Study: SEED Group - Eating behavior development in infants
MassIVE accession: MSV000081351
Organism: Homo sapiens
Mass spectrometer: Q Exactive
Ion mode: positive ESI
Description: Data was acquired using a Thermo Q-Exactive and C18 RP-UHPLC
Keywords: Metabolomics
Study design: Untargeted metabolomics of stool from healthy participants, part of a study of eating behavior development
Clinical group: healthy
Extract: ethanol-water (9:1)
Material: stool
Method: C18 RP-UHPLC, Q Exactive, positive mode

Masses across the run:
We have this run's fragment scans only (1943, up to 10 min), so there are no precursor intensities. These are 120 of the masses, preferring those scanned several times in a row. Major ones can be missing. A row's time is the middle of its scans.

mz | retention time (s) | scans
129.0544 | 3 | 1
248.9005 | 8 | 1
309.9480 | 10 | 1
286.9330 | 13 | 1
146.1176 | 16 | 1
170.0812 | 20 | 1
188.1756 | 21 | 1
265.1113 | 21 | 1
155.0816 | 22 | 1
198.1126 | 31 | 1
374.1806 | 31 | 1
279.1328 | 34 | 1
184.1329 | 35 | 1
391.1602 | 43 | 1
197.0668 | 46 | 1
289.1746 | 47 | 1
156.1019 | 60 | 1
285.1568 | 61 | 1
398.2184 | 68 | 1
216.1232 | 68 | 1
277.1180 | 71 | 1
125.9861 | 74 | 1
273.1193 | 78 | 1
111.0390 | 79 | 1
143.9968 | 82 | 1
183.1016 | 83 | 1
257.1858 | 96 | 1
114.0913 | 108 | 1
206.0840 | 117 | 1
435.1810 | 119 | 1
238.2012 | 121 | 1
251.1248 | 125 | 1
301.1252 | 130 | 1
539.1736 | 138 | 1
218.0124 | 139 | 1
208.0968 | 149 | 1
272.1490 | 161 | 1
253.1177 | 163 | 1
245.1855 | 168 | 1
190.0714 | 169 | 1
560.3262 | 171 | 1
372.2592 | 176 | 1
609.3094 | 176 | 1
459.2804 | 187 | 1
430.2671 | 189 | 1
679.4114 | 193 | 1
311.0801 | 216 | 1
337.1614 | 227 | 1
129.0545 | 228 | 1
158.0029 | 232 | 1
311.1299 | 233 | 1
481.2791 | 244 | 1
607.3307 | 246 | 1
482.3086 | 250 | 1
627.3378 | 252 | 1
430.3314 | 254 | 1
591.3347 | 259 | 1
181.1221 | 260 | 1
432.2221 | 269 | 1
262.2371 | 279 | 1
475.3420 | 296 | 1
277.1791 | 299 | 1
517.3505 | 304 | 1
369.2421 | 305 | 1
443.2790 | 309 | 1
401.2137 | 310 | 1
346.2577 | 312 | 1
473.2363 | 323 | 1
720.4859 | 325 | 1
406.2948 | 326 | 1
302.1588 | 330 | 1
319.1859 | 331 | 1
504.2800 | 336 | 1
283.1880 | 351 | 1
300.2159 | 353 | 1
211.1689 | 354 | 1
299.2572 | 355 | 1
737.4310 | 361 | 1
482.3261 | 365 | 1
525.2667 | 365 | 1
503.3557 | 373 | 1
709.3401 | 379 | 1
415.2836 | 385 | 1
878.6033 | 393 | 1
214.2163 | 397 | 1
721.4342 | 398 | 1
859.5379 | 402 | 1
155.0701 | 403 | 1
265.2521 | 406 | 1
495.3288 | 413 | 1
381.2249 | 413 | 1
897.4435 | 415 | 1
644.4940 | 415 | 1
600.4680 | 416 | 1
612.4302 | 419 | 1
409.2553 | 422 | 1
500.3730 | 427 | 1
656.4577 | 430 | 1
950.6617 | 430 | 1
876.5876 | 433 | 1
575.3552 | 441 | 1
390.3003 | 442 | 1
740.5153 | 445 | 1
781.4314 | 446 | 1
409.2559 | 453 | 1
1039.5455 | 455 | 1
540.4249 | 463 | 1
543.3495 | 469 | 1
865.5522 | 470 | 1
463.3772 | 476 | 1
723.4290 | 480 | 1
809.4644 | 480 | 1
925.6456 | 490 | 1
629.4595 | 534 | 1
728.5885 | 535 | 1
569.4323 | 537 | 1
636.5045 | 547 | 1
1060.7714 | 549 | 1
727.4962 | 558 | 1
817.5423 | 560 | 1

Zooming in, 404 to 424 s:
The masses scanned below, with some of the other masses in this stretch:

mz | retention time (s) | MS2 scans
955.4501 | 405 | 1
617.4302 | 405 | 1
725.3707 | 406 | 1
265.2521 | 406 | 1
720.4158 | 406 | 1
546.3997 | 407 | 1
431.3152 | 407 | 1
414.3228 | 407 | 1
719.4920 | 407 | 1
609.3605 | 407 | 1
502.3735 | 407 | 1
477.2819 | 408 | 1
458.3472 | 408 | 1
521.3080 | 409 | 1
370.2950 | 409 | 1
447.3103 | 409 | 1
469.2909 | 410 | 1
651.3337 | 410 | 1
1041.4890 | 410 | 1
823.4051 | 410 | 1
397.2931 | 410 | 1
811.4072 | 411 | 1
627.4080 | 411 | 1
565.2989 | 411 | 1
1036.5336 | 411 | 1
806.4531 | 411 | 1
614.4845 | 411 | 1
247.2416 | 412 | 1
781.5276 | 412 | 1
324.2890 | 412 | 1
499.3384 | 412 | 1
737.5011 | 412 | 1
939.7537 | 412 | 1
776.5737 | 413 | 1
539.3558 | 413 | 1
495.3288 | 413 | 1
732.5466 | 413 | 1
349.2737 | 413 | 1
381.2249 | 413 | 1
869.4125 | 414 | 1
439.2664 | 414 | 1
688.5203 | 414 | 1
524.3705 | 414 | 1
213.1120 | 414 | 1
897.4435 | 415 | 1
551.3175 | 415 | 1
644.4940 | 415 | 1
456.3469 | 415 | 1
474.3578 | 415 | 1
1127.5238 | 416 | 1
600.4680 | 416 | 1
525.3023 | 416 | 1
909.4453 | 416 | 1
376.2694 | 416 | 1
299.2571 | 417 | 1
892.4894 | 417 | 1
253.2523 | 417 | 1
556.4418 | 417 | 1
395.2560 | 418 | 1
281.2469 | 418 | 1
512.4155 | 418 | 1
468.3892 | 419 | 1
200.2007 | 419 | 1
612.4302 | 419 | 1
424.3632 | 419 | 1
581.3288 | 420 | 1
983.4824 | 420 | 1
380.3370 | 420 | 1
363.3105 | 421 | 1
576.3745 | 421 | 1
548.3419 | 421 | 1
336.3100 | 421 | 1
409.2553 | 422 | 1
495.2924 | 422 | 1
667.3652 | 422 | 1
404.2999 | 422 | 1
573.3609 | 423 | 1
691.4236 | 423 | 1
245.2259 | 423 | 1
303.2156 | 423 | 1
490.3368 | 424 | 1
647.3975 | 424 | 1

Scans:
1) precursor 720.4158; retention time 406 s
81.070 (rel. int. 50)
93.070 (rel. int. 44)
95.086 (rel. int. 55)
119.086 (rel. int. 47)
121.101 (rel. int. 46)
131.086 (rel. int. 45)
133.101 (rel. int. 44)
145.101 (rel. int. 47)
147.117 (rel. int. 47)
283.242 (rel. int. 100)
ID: Candidate ion formulas, none certain: C35H62NO14+, score 0.53. If right, neutral C35H58O14, [M+NH4]+. If C35H62NO14+: fragments: 283.242 C21H31+, 147.117 C11H15+, 145.101 C11H13+, 133.101 C10H13+, 131.086 C10H11+, 119.086 C9H11+, 95.086 C7H11+, 93.070 C7H9+, 81.070 C6H9+.

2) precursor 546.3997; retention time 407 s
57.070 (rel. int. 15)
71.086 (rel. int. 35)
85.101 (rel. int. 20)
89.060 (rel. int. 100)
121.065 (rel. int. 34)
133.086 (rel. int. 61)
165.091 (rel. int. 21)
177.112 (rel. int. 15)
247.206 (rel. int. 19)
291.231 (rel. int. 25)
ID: Tentatively CCCCCCCCCc1ccc(OCCOCCOCCOCCOCCOCCOCCO)cc1 or a related isomer (C29H52O8, [M+NH4]+). (p = 0.52).
Peaks:
  m/z 57.070 C4H9+
  m/z 71.086 C5H11+
  m/z 85.101 C6H13+
  m/z 121.065 C8H9O+
  m/z 165.091 C10H13O2+
  m/z 247.206 C17H27O+
  m/z 291.231 C19H31O2+
Ranked candidates for C29H52O8 [M+NH4]+:
  CCCCCCCCCc1ccc(OCCOCCOCCOCCOCCOCCOCCO)cc1 (0.22)
  CCCCCCC(C)(C)c1ccc(OCCOCCOCCOCCOCCOCCOCCO)cc1 (0.18)
  something else (0.60)

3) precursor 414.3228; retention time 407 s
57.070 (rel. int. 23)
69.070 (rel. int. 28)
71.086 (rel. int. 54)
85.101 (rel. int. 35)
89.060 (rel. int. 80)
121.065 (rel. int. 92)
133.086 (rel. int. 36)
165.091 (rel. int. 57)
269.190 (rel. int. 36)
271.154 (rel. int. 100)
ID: Tentatively nonoxynol 4, CCCCCCCCCc1ccc(OCCOCCOCCOCCO)cc1 or a related isomer (C23H40O5, [M+NH4]+). (p = 0.50).
Peaks:
  m/z 57.070 C4H9+
  m/z 69.070 C5H9+
  m/z 71.086 C5H11+
  m/z 85.101 C6H13+
  m/z 121.065 C8H9O+
  m/z 165.091 C10H13O2+
  m/z 271.154 C14H23O5+ (loss of C9H21N)

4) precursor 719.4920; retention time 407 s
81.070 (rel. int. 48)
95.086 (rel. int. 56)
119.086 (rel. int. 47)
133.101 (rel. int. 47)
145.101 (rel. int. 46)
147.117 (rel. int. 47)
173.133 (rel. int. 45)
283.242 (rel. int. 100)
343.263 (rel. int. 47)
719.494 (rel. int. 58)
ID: Best ion formula, uncertain: C36H72NaO12+. Another ion of the same compound would help confirm this. (p = 0.68).
Peaks:
  m/z 81.070 C6H9+
  m/z 95.086 C7H11+
  m/z 119.086 C9H11+
  m/z 133.101 C10H13+
  m/z 145.101 C11H13+
  m/z 147.117 C11H15+
  m/z 173.133 C13H17+
  m/z 283.242 C21H31+
  m/z 343.263 C23H35O2+
  m/z 719.494 C36H72NaO12+ precursor

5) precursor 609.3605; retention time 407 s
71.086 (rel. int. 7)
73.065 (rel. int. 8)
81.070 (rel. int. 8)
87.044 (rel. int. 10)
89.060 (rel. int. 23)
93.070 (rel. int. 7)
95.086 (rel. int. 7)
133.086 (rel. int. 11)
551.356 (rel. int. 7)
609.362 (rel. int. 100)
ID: Likely formula C31H54O10 ([M+Na]+, ion C31H54NaO10+). This scan alone may not settle the call. (p = 0.87).
Peaks:
  m/z 71.086 C5H11+
  m/z 73.065 C4H9O+
  m/z 81.070 C6H9+
  m/z 87.044 C4H7O2+
  m/z 89.060 C4H9O2+
  m/z 93.070 C7H9+
  m/z 95.086 C7H11+
  m/z 133.086 C6H13O3+
  m/z 609.362 C31H54NaO10+ precursor
Ranked candidates for C31H54O10 [M+Na]+:
  CCCCCCCCCc1ccc(OCCOCCOCCOCCOCCOCCOCCOCC(=O)O)cc1 (0.21)
  something else (0.79)

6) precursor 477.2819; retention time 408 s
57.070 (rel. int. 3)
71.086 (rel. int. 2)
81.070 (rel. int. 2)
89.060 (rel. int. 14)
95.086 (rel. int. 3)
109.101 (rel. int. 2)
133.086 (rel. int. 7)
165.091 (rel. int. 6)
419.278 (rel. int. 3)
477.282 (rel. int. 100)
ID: Best ion formula, uncertain: C25H42NaO7+. (p = 0.77).
Peaks:
  m/z 57.070 C4H9+
  m/z 71.086 C5H11+
  m/z 81.070 C6H9+
  m/z 95.086 C7H11+
  m/z 109.101 C8H13+
  m/z 165.091 C10H13O2+
  m/z 477.282 C25H42NaO7+ precursor

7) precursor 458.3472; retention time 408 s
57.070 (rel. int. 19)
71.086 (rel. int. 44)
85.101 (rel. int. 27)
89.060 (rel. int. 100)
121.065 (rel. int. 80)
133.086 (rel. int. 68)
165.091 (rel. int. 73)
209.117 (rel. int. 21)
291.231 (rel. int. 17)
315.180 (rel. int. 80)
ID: Likely formula C25H44O6 ([M+NH4]+, ion C25H48NO6+). (p = 0.99). Class: Benzene and substituted derivatives.
Peaks:
  m/z 57.070 C4H9+
  m/z 71.086 C5H11+
  m/z 85.101 C6H13+
  m/z 121.065 C8H9O+
  m/z 165.091 C10H13O2+
  m/z 209.117 C12H17O3+
  m/z 315.180 C16H27O6+ (loss of C9H21N)
Ranked candidates for C25H44O6 [M+NH4]+:
  CCCCCCC(C)(C)c1ccc(OCCOCCOCCOCCOCCO)cc1 (0.28)
  CCCCCCCCCc1ccc(OCCOCCOCCOCCOCCO)cc1 (0.14)
  something else (0.58)

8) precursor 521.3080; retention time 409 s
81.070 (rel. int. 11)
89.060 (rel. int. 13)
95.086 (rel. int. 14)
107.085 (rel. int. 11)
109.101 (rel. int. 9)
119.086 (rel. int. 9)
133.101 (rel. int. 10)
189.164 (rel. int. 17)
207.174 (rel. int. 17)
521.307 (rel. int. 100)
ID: Best ion formula, uncertain: C27H46NaO8+. Another ion of the same compound would help confirm this. (p = 0.70).
Peaks:
  m/z 81.070 C6H9+
  m/z 95.086 C7H11+
  m/z 107.085 C8H11+
  m/z 109.101 C8H13+
  m/z 119.086 C9H11+
  m/z 133.101 C10H13+
  m/z 189.164 C14H21+
  m/z 207.174 C14H23O+
  m/z 521.307 C27H46NaO8+ precursor

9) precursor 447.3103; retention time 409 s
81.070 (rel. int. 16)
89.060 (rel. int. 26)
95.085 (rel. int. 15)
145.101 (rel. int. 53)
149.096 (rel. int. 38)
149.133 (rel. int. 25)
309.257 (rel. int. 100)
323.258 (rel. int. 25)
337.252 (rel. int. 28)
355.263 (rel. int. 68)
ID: Level 3: related to the [M+H]+ ion of 12-Ketolithocholic acid, CC(CCC(=O)O)C1CCC2C3CCC4CC(O)CCC4(C)C3CC(=O)C12C, with +C3H4O (+56.0262 Da). Formula C27H42O5, [M+H]+. The scaffold is a hypothesis.
Peaks:
  m/z 81.070 C6H9+
  m/z 95.085 C7H11+
  m/z 145.101 C11H13+
  m/z 149.096 C10H13O+
  m/z 149.133 C11H17+
  m/z 309.257 C23H33+ (loss of C4H10O5)
  m/z 337.252 C24H33O+
  m/z 355.263 C24H35O2+ (loss of C3H8O3)

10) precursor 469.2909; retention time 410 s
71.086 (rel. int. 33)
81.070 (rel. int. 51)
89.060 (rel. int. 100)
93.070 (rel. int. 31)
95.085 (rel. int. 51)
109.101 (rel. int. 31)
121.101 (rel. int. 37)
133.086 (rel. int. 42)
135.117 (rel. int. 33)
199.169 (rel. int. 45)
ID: Comes out with scan 9, and together they fit one molecule, C27H42O5, as [M+H]+ there and [M+Na]+ here. So this ion is probably C27H42NaO5+.
Peaks:
  m/z 71.086 C5H11+
  m/z 81.070 C6H9+
  m/z 93.070 C7H9+
  m/z 95.085 C7H11+
  m/z 109.101 C8H13+
  m/z 135.117 C10H15+
  m/z 199.169 C12H23O2+

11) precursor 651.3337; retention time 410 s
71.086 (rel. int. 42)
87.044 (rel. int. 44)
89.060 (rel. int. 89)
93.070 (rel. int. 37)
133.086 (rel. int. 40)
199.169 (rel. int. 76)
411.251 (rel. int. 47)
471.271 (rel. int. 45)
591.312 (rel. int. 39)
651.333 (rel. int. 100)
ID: Candidate ion formulas, none certain: C29H51N2O14+, score 0.36. Mass differences fit C2H4O2 to 591.312, C6H12O6 to 471.271. Low-mass fragments fit 133.086 C6H13O3+, 93.070 C7H9+, 89.060 C4H9O2+, 87.044 C4H7O2+, 71.086 C5H11+.

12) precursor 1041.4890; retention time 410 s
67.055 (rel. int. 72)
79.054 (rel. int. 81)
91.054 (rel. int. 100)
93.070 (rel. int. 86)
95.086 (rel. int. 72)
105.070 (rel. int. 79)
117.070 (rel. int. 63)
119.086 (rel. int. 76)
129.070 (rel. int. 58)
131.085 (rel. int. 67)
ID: Low-mass fragments fit 131.085 C10H11+, 129.070 C10H9+, 119.086 C9H11+, 117.070 C9H9+, 105.070 C8H9+, 95.086 C7H11+, 93.070 C7H9+, 91.054 C7H7+, 79.054 C6H7+, 67.055 C5H7+.

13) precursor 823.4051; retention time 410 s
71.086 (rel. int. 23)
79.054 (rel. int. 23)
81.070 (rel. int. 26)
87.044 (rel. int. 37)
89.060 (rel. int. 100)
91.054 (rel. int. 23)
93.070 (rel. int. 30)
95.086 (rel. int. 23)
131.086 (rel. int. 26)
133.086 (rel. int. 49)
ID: Low-mass fragments fit 133.086 C6H13O3+, 131.086 C10H11+, 95.086 C7H11+, 93.070 C7H9+, 91.054 C7H7+, 89.060 C4H9O2+, 87.044 C4H7O2+, 81.070 C6H9+, 79.054 C6H7+, 71.086 C5H11+.

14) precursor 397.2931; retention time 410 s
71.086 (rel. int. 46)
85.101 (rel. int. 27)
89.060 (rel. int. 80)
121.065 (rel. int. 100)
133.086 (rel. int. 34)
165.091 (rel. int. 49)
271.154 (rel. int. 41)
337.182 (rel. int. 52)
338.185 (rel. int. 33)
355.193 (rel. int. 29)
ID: Likely formula C23H40O5 ([M+H]+, ion C23H41O5+). (p = 0.78).
Peaks:
  m/z 71.086 C5H11+
  m/z 85.101 C6H13+
  m/z 121.065 C8H9O+
  m/z 165.091 C10H13O2+
  m/z 271.154 C14H23O5+ (loss of C9H18)
Ranked candidates for C23H40O5 [M+H]+:
  nonoxynol 4, CCCCCCCCCc1ccc(OCCOCCOCCOCCO)cc1 (0.17)
  2-[2-[2-(2-nonoxyethoxy)ethoxy]ethoxy]ethoxybenzene, CCCCCCCCCOCCOCCOCCOCCOc1ccccc1 (0.10)
  CCCCCCC(C)(C)c1ccc(OCCOCCOCCOCCO)cc1 (0.04)
  something else (0.69)

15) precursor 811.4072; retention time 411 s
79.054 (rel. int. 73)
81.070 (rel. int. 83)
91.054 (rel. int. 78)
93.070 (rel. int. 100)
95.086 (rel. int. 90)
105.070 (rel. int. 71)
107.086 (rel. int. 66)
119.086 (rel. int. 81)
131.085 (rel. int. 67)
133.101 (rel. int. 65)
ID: Likely formula C39H64O16 ([M+Na]+, ion C39H64NaO16+). Another ion of the same compound would help confirm this. (p = 0.74).
Peaks:
  m/z 79.054 C6H7+
  m/z 81.070 C6H9+
  m/z 91.054 C7H7+
  m/z 93.070 C7H9+
  m/z 95.086 C7H11+
  m/z 105.070 C8H9+
  m/z 107.086 C8H11+
  m/z 119.086 C9H11+
  m/z 131.085 C10H11+
  m/z 133.101 C10H13+

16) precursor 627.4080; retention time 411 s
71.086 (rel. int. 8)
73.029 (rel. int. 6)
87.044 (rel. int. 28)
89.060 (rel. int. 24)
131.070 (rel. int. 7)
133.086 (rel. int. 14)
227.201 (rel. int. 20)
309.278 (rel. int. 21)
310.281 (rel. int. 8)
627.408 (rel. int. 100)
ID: Tentatively Tween 80, CCCCCCCCC=CCCCCCCCC(=O)OCCOCC(OCCO)C1OCC(OCCO)C1OCCO or a related isomer (C32H60O10, [M+Na]+). (p = 0.62).
Peaks:
  m/z 71.086 C5H11+
  m/z 73.029 C3H5O2+
  m/z 87.044 C4H7O2+
  m/z 89.060 C4H9O2+
  m/z 131.070 C6H11O3+
  m/z 133.086 C6H13O3+
  m/z 227.201 C14H27O2+
  m/z 309.278 C20H37O2+
  m/z 627.408 C32H60NaO10+ precursor

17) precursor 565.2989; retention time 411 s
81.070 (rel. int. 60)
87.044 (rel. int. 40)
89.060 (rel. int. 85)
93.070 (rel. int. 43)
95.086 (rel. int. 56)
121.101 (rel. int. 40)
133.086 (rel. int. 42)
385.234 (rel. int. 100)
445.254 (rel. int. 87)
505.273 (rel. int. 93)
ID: Mass differences fit C6H12O6 to 385.234. Low-mass fragments fit 133.086 C6H13O3+, 95.086 C7H11+, 93.070 C7H9+, 89.060 C4H9O2+, 87.044 C4H7O2+, 81.070 C6H9+.

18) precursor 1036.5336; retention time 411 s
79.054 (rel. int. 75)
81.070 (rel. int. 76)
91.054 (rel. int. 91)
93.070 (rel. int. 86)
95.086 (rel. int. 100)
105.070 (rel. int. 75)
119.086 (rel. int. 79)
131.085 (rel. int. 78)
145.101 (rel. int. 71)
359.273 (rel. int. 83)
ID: Low-mass fragments fit 145.101 C11H13+, 131.085 C10H11+, 119.086 C9H11+, 105.070 C8H9+, 95.086 C7H11+, 93.070 C7H9+, 91.054 C7H7+, 81.070 C6H9+, 79.054 C6H7+.

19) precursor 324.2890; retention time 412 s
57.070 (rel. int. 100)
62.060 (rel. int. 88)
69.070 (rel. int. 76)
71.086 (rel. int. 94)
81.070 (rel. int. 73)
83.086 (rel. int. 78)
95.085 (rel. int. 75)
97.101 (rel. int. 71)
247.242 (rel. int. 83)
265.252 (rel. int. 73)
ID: [M+H]+ of NAE 18:2, C20H37NO2 (rule-based lipid annotation). The chain is known only by its carbons and double bonds.
Peaks:
  m/z 57.070 C4H9+
  m/z 62.060 C2H8NO+
  m/z 69.070 C5H9+
  m/z 71.086 C5H11+
  m/z 81.070 C6H9+
  m/z 83.086 C6H11+
  m/z 95.085 C7H11+
  m/z 97.101 C7H13+
  m/z 247.242 C18H31+ (loss of C2H7NO2)
  m/z 265.252 C18H33O+ (loss of C2H5NO)

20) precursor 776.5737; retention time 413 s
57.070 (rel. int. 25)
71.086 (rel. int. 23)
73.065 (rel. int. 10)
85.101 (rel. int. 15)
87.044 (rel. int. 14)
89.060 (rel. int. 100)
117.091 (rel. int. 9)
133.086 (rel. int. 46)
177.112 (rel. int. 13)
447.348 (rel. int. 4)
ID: Likely formula C38H78O14 ([M+NH4]+, ion C38H82NO14+). (p = 0.92).
Peaks:
  m/z 57.070 C4H9+
  m/z 71.086 C5H11+
  m/z 73.065 C4H9O+
  m/z 85.101 C6H13+
  m/z 87.044 C4H7O2+
  m/z 89.060 C4H9O2+
  m/z 117.091 C6H13O2+
  m/z 133.086 C6H13O3+
  m/z 177.112 C8H17O4+
Ranked candidates for C38H78O14 [M+NH4]+:
  CCCCCCCCCCCCOCCOCCOCCOCCOCCOCCOCCOCCOCCOCCOCCOCCOCCO (0.47)
  something else (0.53)

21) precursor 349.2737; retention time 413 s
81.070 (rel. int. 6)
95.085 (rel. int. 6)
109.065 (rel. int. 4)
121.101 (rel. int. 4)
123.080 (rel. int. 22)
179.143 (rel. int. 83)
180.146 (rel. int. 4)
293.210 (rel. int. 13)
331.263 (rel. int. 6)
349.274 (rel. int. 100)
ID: Likely formula C22H36O3 ([M+H]+, ion C22H37O3+). (p = 0.91).
Peaks:
  m/z 81.070 C6H9+
  m/z 95.085 C7H11+
  m/z 109.065 C7H9O+
  m/z 123.080 C8H11O+
  m/z 179.143 C12H19O+ (loss of C10H18O2)
  m/z 293.210 C18H29O3+ (loss of C4H8)
  m/z 331.263 C22H35O2+ (loss of H2O)
  m/z 349.274 C22H37O3+ precursor
Ranked candidates for C22H36O3 [M+H]+:
  12,15-Epoxy-13,14-dimethyleicosa-10,12,14-trienoic acid, CCCCCc1oc(C=CCCCCCCCCC(=O)O)c(C)c1C (0.53)
  something else (0.47)

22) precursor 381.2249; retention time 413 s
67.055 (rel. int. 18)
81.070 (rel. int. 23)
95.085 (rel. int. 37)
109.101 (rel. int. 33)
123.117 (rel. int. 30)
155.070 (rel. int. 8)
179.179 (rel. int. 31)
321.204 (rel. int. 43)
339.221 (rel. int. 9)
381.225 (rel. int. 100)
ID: Likely formula C19H34O6 ([M+Na]+, ion C19H34NaO6+). (p = 0.98).
Peaks:
  m/z 67.055 C5H7+
  m/z 81.070 C6H9+
  m/z 95.085 C7H11+
  m/z 109.101 C8H13+
  m/z 123.117 C9H15+
  m/z 155.070 C8H11O3+
  m/z 179.179 C13H23+
  m/z 321.204 C17H30NaO4+ (loss of C2H4O2)
  m/z 381.225 C19H34NaO6+ precursor
Ranked candidates for C19H34O6 [M+Na]+:
  CCCCCCCCCCC(OC(C)=O)C(COC(C)=O)OC(C)=O (in silico) (0.10)
  (8,10-diacetyloxy-5,7,9-trimethyldecyl) acetate, CC(=O)OCCCCC(C)CC(C)C(OC(C)=O)C(C)COC(C)=O (0.07)
  2,2-bis(acetyloxymethyl)undecyl acetate, CCCCCCCCCC(COC(C)=O)(COC(C)=O)COC(C)=O (0.03)
  something else (0.80)

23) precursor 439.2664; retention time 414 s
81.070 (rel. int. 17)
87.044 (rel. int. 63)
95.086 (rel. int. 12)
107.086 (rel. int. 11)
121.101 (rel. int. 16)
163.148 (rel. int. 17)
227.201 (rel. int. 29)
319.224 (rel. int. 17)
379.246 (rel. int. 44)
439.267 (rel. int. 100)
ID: Likely formula C22H40O7 ([M+Na]+, ion C22H40NaO7+). (p = 0.98).
Peaks:
  m/z 81.070 C6H9+
  m/z 87.044 C4H7O2+
  m/z 95.086 C7H11+
  m/z 107.086 C8H11+
  m/z 163.148 C12H19+
  m/z 227.201 C14H27O2+
  m/z 319.224 C18H32NaO3+ (loss of C4H8O4)
  m/z 379.246 C20H36NaO5+ (loss of C2H4O2)
  m/z 439.267 C22H40NaO7+ precursor

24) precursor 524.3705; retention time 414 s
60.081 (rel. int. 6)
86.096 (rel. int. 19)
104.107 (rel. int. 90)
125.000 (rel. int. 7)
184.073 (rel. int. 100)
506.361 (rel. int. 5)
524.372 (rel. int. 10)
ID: Fragments are those of a lysophosphatidylcholine. Mass fits LPC 18:0, C26H54NO7P, as [M+H]+. The spectrum gives chain length, not branching or attachment site.
Peaks:
  m/z 60.081 C3H10N+
  m/z 86.096 C5H12N+
  m/z 104.107 C5H14NO+
  m/z 125.000 C2H6O4P+
  m/z 184.073 C5H15NO4P+
  m/z 506.361 C26H53NO6P+ (loss of H2O)
  m/z 524.372 C26H55NO7P+ precursor

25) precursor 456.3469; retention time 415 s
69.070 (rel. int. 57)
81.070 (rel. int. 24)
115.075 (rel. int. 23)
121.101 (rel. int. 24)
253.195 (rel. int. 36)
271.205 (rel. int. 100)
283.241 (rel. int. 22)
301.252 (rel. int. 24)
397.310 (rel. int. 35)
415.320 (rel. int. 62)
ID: Best ion formula, uncertain: C29H46NO3+. (p = 0.55).
Peaks:
  m/z 69.070 C5H9+
  m/z 81.070 C6H9+
  m/z 115.075 C6H11O2+
  m/z 253.195 C19H25+
  m/z 271.205 C19H27O+ (loss of C10H19NO2)
  m/z 283.241 C21H31+ (loss of C8H15NO3)
  m/z 301.252 C21H33O+ (loss of C8H13NO2)
  m/z 397.310 C27H41O2+ (loss of C2H5NO)
  m/z 415.320 C27H43O3+ (loss of C2H3N)

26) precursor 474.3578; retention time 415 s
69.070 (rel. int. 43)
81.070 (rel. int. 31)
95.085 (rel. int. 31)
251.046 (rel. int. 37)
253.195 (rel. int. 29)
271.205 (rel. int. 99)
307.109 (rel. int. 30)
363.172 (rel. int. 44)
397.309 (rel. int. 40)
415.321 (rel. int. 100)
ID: Best ion formula, uncertain: C29H48NO4+. (p = 0.86).
Peaks:
  m/z 69.070 C5H9+
  m/z 81.070 C6H9+
  m/z 95.085 C7H11+
  m/z 253.195 C19H25+
  m/z 271.205 C19H27O+
  m/z 397.309 C27H41O2+ (loss of C2H7NO2)
  m/z 415.321 C27H43O3+ (loss of C2H5NO)
Ranked candidates for C29H44O4 [M+NH4]+:
  Callystatin A, CCC(C=CC1CC=CC(=O)O1)=CC(C)CC=CC(C)=CC(C)C(=O)C(C)C(O)C(C)CC (0.18)
  something else (0.82)

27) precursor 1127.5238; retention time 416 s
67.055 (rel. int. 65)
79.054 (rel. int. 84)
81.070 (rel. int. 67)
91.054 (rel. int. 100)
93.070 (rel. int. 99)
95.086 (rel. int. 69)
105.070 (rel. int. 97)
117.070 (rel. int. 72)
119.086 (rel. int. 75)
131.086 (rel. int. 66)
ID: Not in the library, but it fragments like isoescin Ib (CC=C(C)C(=O)OC1C(O)C2(COC(C)=O)C(O)CC3(C)C(=CCC4C5(C)CCC(OC6OC(C(=O)O)C(OC7OC(CO)C(O)C(O)C7O)C(O)C6OC6OC(CO)C(O)C(O)C6O)C(C)(CO)C5CCC43C)C2CC1(C)C) offset by -4.0313 = -H4. Ion C55H83O24+, neutral C55H82O24. The formula is firmer than the structure.
Peaks:
  m/z 67.055 C5H7+
  m/z 79.054 C6H7+
  m/z 81.070 C6H9+
  m/z 91.054 C7H7+
  m/z 93.070 C7H9+
  m/z 95.086 C7H11+
  m/z 105.070 C8H9+
  m/z 117.070 C9H9+
  m/z 119.086 C9H11+
  m/z 131.086 C10H11+

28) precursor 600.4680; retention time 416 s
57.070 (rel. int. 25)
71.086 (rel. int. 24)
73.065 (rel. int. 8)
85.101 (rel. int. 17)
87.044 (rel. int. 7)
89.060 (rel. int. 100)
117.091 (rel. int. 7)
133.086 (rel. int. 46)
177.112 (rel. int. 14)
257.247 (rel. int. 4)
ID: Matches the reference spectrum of Polidocanol. Formula C30H62O10, ion [M+NH4]+, structure CCCCCCCCCCCCOCCOCCOCCOCCOCCOCCOCCOCCOCCO. Chain isomers are possible.
Peaks:
  m/z 57.070 C4H9+
  m/z 71.086 C5H11+
  m/z 73.065 C4H9O+
  m/z 85.101 C6H13+
  m/z 87.044 C4H7O2+
  m/z 89.060 C4H9O2+
  m/z 117.091 C6H13O2+
  m/z 133.086 C6H13O3+
  m/z 177.112 C8H17O4+
  m/z 257.247 C16H33O2+

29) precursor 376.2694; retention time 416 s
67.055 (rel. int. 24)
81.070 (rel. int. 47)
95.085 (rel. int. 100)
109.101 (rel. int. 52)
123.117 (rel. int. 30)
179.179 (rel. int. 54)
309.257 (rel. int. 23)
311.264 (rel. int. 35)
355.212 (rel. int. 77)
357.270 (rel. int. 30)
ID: Elutes with scan 22, and together they fit one molecule, C19H34O6, as [M+Na]+ there and [M+NH4]+ here. The ion is then C19H38NO6+.
Peaks:
  m/z 67.055 C5H7+
  m/z 81.070 C6H9+
  m/z 95.085 C7H11+
  m/z 109.101 C8H13+
  m/z 123.117 C9H15+
  m/z 179.179 C13H23+ (loss of C6H15NO6)

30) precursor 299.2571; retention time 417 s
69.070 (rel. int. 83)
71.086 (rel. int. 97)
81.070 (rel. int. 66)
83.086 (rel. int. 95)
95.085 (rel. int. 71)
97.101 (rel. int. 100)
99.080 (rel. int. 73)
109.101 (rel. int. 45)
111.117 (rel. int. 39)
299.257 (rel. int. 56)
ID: The ion is C18H35O3+. (p = 1.00).
Peaks:
  m/z 69.070 C5H9+
  m/z 71.086 C5H11+
  m/z 81.070 C6H9+
  m/z 83.086 C6H11+
  m/z 95.085 C7H11+
  m/z 97.101 C7H13+
  m/z 99.080 C6H11O+
  m/z 109.101 C8H13+ (loss of C10H22O3)
  m/z 111.117 C8H15+ (loss of C10H20O3)
  m/z 299.257 C18H35O3+ precursor

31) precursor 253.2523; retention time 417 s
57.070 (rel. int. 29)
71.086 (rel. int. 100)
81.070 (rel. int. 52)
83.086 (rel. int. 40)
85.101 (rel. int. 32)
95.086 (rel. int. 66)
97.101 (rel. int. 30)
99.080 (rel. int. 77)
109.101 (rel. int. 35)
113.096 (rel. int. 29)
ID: The ion is C17H33O+. (p = 1.00).
Peaks:
  m/z 57.070 C4H9+ (loss of C13H24O)
  m/z 71.086 C5H11+ (loss of C12H22O)
  m/z 81.070 C6H9+ (loss of C11H24O)
  m/z 83.086 C6H11+ (loss of C11H22O)
  m/z 85.101 C6H13+ (loss of C11H20O)
  m/z 95.086 C7H11+ (loss of C10H22O)
  m/z 97.101 C7H13+ (loss of C10H20O)
  m/z 99.080 C6H11O+ (loss of C11H22)
  m/z 109.101 C8H13+ (loss of C9H20O)
  m/z 113.096 C7H13O+ (loss of C10H20)

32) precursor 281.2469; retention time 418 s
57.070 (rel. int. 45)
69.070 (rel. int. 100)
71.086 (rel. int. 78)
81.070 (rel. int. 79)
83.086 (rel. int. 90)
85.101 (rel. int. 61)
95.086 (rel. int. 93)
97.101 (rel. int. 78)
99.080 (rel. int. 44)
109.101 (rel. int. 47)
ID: The ion is C18H33O2+. (p = 1.00).
Peaks:
  m/z 57.070 C4H9+
  m/z 69.070 C5H9+
  m/z 71.086 C5H11+
  m/z 81.070 C6H9+
  m/z 83.086 C6H11+ (loss of C12H22O2)
  m/z 85.101 C6H13+ (loss of C12H20O2)
  m/z 95.086 C7H11+ (loss of C11H22O2)
  m/z 97.101 C7H13+ (loss of C11H20O2)
  m/z 99.080 C6H11O+ (loss of C12H22O)
  m/z 109.101 C8H13+ (loss of C10H20O2)

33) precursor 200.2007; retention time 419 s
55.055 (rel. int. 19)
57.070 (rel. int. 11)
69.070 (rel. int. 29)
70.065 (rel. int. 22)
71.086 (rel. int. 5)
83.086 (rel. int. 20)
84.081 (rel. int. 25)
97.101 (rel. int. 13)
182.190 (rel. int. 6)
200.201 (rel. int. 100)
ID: Likely formula C12H25NO ([M+H]+, ion C12H26NO+). (p = 0.87).
Peaks:
  m/z 55.055 C4H7+ (loss of C8H19NO)
  m/z 57.070 C4H9+ (loss of C8H17NO)
  m/z 69.070 C5H9+ (loss of C7H17NO)
  m/z 70.065 C4H8N+ (loss of C8H18O)
  m/z 71.086 C5H11+ (loss of C7H15NO)
  m/z 83.086 C6H11+ (loss of C6H15NO)
  m/z 84.081 C5H10N+ (loss of C7H16O)
  m/z 97.101 C7H13+ (loss of C5H13NO)
  m/z 182.190 C12H24N+ (loss of H2O)
  m/z 200.201 C12H26NO+ precursor

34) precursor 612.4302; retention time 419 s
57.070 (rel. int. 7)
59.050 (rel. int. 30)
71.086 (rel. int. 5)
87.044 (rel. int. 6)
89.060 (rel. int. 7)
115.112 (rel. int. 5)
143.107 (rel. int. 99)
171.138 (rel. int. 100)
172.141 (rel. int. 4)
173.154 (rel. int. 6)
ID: Likely formula C30H58O11 ([M+NH4]+, ion C30H62NO11+). (p = 0.99).
Peaks:
  m/z 57.070 C4H9+
  m/z 59.050 C3H7O+
  m/z 71.086 C5H11+
  m/z 87.044 C4H7O2+
  m/z 89.060 C4H9O2+
  m/z 115.112 C7H15O+
  m/z 143.107 C8H15O2+
  m/z 171.138 C10H19O2+
  m/z 173.154 C10H21O2+
Ranked candidates for C30H58O11 [M+NH4]+:
  CCCCCC(=O)OCCOCCOCCOCCOCCOCCOCCOCCOC(=O)C(CC)CCCC (0.23)
  CCCCCCCC(=O)OCCOCCOCCOCCOCCOCCOCCOCCOC(=O)CCCCC (0.20)
  something else (0.57)

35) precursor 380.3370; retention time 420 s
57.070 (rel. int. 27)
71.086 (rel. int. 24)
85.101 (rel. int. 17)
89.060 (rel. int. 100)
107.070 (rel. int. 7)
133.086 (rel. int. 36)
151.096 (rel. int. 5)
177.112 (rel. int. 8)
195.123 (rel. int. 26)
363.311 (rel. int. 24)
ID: [M+NH4]+ of C20H42O5; probably 3,6,9,12-Tetraoxatetracosan-1-ol, CCCCCCCCCCCCOCCOCCOCCOCCO or a near isomer. (p = 0.80).
Peaks:
  m/z 57.070 C4H9+
  m/z 71.086 C5H11+
  m/z 85.101 C6H13+
  m/z 107.070 C4H11O3+
  m/z 151.096 C6H15O4+
  m/z 195.123 C8H19O5+ (loss of C12H27N)
  m/z 363.311 C20H43O5+ (loss of NH3)

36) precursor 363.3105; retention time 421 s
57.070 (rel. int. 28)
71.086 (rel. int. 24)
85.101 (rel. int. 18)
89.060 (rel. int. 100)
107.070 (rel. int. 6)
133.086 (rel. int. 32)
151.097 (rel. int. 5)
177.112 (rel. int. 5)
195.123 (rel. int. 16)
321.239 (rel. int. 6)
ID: Comes out with scan 35, and the two masses fit one molecule, C20H42O5, as [M+NH4]+ there and [M+H]+ here. Level 3: C20H42O5 | [M+H]+ | 3,6,9,12-Tetraoxatetracosan-1-ol or isomer | CCCCCCCCCCCCOCCOCCOCCOCCO Branching and double-bond position are not determined by this spectrum.
Peaks:
  m/z 57.070 C4H9+
  m/z 71.086 C5H11+
  m/z 85.101 C6H13+
  m/z 107.070 C4H11O3+
  m/z 151.097 C6H15O4+
  m/z 195.123 C8H19O5+ (loss of C12H24)

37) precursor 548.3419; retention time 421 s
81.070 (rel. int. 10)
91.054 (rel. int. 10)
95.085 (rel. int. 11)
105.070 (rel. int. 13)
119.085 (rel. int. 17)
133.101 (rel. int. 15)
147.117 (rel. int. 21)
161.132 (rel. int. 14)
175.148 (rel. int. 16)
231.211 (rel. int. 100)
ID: Best ion formula, uncertain: C27H50NO10+. (p = 0.56).
Peaks:
  m/z 81.070 C6H9+
  m/z 91.054 C7H7+
  m/z 95.085 C7H11+
  m/z 105.070 C8H9+
  m/z 119.085 C9H11+
  m/z 133.101 C10H13+
  m/z 147.117 C11H15+
  m/z 161.132 C12H17+
  m/z 175.148 C13H19+
  m/z 231.211 C17H27+

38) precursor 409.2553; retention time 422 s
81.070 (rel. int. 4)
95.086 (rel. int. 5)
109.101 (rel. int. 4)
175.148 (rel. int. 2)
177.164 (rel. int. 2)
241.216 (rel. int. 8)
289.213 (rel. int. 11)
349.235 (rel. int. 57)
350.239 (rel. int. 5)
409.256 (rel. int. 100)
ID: Likely formula C21H38O6 ([M+Na]+, ion C21H38NaO6+). (p = 0.95).
Peaks:
  m/z 81.070 C6H9+
  m/z 95.086 C7H11+
  m/z 109.101 C8H13+
  m/z 175.148 C13H19+
  m/z 177.164 C13H21+
  m/z 241.216 C15H29O2+ (loss of C6H9NaO4)
  m/z 289.213 C17H30NaO2+ (loss of C4H8O4)
  m/z 349.235 C19H34NaO4+ (loss of C2H4O2)
  m/z 409.256 C21H38NaO6+ precursor

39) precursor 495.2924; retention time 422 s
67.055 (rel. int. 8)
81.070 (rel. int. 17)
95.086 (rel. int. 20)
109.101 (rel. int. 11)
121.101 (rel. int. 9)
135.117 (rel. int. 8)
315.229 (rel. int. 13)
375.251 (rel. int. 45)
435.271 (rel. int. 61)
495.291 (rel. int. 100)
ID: Likely formula C25H44O8 ([M+Na]+, ion C25H44NaO8+). (p = 0.96).
Peaks:
  m/z 81.070 C6H9+
  m/z 95.086 C7H11+
  m/z 109.101 C8H13+
  m/z 135.117 C10H15+
  m/z 315.229 C19H32NaO2+ (loss of C6H12O6)
  m/z 375.251 C21H36NaO4+ (loss of C4H8O4)
  m/z 435.271 C23H40NaO6+ (loss of C2H4O2)
  m/z 495.291 C25H44NaO8+ precursor

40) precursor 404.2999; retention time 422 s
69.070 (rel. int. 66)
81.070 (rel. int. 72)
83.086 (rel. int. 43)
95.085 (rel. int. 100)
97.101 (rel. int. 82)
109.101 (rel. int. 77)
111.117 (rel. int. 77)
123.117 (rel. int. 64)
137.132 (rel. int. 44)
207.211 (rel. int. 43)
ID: Comes out with scan 38, and the two masses fit one molecule, C21H38O6, as [M+Na]+ there and [M+NH4]+ here. That would make the ion C21H42NO6+.
Peaks:
  m/z 69.070 C5H9+
  m/z 81.070 C6H9+
  m/z 83.086 C6H11+
  m/z 95.085 C7H11+
  m/z 97.101 C7H13+
  m/z 109.101 C8H13+
  m/z 111.117 C8H15+
  m/z 123.117 C9H15+
  m/z 137.132 C10H17+
  m/z 207.211 C15H27+ (loss of C6H15NO6)

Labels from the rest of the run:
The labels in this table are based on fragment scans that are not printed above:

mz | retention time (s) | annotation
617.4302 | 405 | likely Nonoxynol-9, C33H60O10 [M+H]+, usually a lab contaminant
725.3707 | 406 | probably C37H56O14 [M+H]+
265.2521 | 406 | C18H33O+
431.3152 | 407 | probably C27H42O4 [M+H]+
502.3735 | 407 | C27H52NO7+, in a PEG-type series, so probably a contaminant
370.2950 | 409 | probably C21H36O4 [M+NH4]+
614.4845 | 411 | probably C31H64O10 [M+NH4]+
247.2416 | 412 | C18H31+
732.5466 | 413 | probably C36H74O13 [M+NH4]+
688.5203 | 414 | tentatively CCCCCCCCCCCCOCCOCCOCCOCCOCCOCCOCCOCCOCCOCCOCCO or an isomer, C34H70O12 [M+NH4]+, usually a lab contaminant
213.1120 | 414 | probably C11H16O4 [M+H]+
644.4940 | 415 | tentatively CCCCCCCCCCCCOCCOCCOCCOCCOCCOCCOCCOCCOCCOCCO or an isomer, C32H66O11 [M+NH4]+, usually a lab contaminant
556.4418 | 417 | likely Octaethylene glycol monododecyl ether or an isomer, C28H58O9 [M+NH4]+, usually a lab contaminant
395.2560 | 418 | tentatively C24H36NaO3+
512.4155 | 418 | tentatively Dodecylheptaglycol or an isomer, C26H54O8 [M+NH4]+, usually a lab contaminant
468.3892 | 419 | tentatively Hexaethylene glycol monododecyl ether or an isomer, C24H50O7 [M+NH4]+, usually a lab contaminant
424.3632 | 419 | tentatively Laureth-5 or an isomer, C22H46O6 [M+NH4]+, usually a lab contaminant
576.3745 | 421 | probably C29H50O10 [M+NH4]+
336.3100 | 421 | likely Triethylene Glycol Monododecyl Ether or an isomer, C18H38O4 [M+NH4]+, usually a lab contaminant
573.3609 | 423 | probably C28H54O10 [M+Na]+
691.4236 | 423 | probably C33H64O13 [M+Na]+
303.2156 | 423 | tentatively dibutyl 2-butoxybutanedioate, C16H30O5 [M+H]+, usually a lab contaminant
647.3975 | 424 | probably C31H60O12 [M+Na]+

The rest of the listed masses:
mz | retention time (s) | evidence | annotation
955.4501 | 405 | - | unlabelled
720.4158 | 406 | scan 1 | unlabelled
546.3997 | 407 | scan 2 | tentatively CCCCCCCCCc1ccc(OCCOCCOCCOCCOCCOCCOCCO)cc1 or an isomer, C29H52O8 [M+NH4]+, usually a lab contaminant
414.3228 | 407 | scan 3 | tentatively nonoxynol 4 or an isomer, C23H40O5 [M+NH4]+, usually a lab contaminant
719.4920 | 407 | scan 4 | tentatively C36H72NaO12+
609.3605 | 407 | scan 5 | probably C31H54O10 [M+Na]+
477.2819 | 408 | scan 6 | tentatively C25H42NaO7+
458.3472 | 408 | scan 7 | probably C25H44O6 [M+NH4]+, in a PEG-type series, so probably a contaminant
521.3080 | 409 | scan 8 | tentatively C27H46NaO8+
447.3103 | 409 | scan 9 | probably C27H42O5 [M+H]+
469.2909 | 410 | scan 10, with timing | probably [M+Na]+ of the molecule that gives 447.3103 (C27H42O5)
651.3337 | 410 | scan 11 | unlabelled
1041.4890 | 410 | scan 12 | unlabelled
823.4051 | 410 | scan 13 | unlabelled
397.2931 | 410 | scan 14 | probably C23H40O5 [M+H]+
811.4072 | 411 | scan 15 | probably C39H64O16 [M+Na]+
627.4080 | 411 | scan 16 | tentatively Tween 80 or an isomer, C32H60O10 [M+Na]+, usually a lab contaminant
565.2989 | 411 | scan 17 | unlabelled
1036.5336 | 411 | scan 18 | unlabelled
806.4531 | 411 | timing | probably [M+NH4]+ of the molecule that gives 811.4072 (C39H64O16)
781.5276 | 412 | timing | probably [M+Na]+ of the molecule that gives 776.5737 (C38H78O14)
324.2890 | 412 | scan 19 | NAE 18:2, C20H37NO2 [M+H]+
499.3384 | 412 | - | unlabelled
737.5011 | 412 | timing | probably [M+Na]+ of the molecule that gives 732.5466 (C36H74O13)
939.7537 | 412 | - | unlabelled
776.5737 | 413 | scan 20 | probably C38H78O14 [M+NH4]+
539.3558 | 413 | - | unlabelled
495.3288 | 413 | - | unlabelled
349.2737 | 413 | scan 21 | probably C22H36O3 [M+H]+
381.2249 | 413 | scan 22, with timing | probably [M+Na]+ of the molecule that gives 376.2694 (C19H34O6)
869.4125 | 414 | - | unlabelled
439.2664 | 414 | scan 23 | probably C22H40O7 [M+Na]+
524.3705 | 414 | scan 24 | LPC 18:0, C26H54NO7P [M+H]+
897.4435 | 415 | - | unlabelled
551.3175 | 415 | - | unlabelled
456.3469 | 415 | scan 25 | tentatively C29H46NO3+
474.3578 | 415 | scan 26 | tentatively C29H48NO4+
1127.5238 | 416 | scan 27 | C55H83O24+
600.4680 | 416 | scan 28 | putatively Polidocanol or an isomer, C30H62O10 [M+NH4]+, usually a lab contaminant
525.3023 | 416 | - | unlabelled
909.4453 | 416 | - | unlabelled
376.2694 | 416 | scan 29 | probably C19H34O6 [M+NH4]+
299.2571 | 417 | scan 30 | C18H35O3+
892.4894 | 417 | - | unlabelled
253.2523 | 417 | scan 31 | C17H33O+
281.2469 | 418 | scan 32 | C18H33O2+
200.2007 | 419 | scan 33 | probably C12H25NO [M+H]+
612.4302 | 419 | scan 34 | probably C30H58O11 [M+NH4]+
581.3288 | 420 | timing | probably [M+Na]+ of the molecule that gives 576.3745 (C29H50O10)
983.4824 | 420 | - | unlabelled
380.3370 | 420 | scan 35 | likely 3,6,9,12-Tetraoxatetracosan-1-ol or an isomer, C20H42O5 [M+NH4]+, usually a lab contaminant
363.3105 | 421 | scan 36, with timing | probably [M+H]+ of the molecule that gives 380.3370 (likely 3,6,9,12-Tetraoxatetracosan-1-ol or an isomer), usually a lab contaminant
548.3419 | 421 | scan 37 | tentatively C27H50NO10+
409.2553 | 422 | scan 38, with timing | probably [M+Na]+ of the molecule that gives 404.2999 (C21H38O6)
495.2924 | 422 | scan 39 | probably C25H44O8 [M+Na]+
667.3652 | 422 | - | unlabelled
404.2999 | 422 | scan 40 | probably C21H38O6 [M+NH4]+
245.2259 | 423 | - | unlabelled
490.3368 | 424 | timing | probably [M+NH4]+ of the molecule that gives 495.2924 (C25H44O8)

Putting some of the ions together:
- At 409 s, 2 masses probably come from one molecule, C27H42O5: 447.3103 [M+H]+ and 469.2909 [M+Na]+.
- At 411 s, 2 masses probably come from one molecule, C39H64O16: 811.4072 [M+Na]+ and 806.4531 [M+NH4]+.
- At 413 s, 2 masses probably come from one molecule, C38H78O14: 776.5737 [M+NH4]+ and 781.5276 [M+Na]+.
- At 413 s, 2 masses probably come from one molecule, C36H74O13: 732.5466 [M+NH4]+ and 737.5011 [M+Na]+.
- At 416 s, 2 masses probably come from one molecule, C19H34O6: 376.2694 [M+NH4]+ and 381.2249 [M+Na]+.
- At 420 s, 2 masses probably come from one molecule, likely 3,6,9,12-Tetraoxatetracosan-1-ol or an isomer (C20H42O5), usually a lab contaminant: 380.3370 [M+NH4]+ and 363.3105 [M+H]+.
- At 421 s, 2 masses probably come from one molecule, C29H50O10: 576.3745 [M+NH4]+ and 581.3288 [M+Na]+.
- At 422 s, 2 masses probably come from one molecule, C25H44O8: 495.2924 [M+Na]+ and 490.3368 [M+NH4]+.
- At 422 s, 2 masses probably come from one molecule, C21H38O6: 404.2999 [M+NH4]+ and 409.2553 [M+Na]+.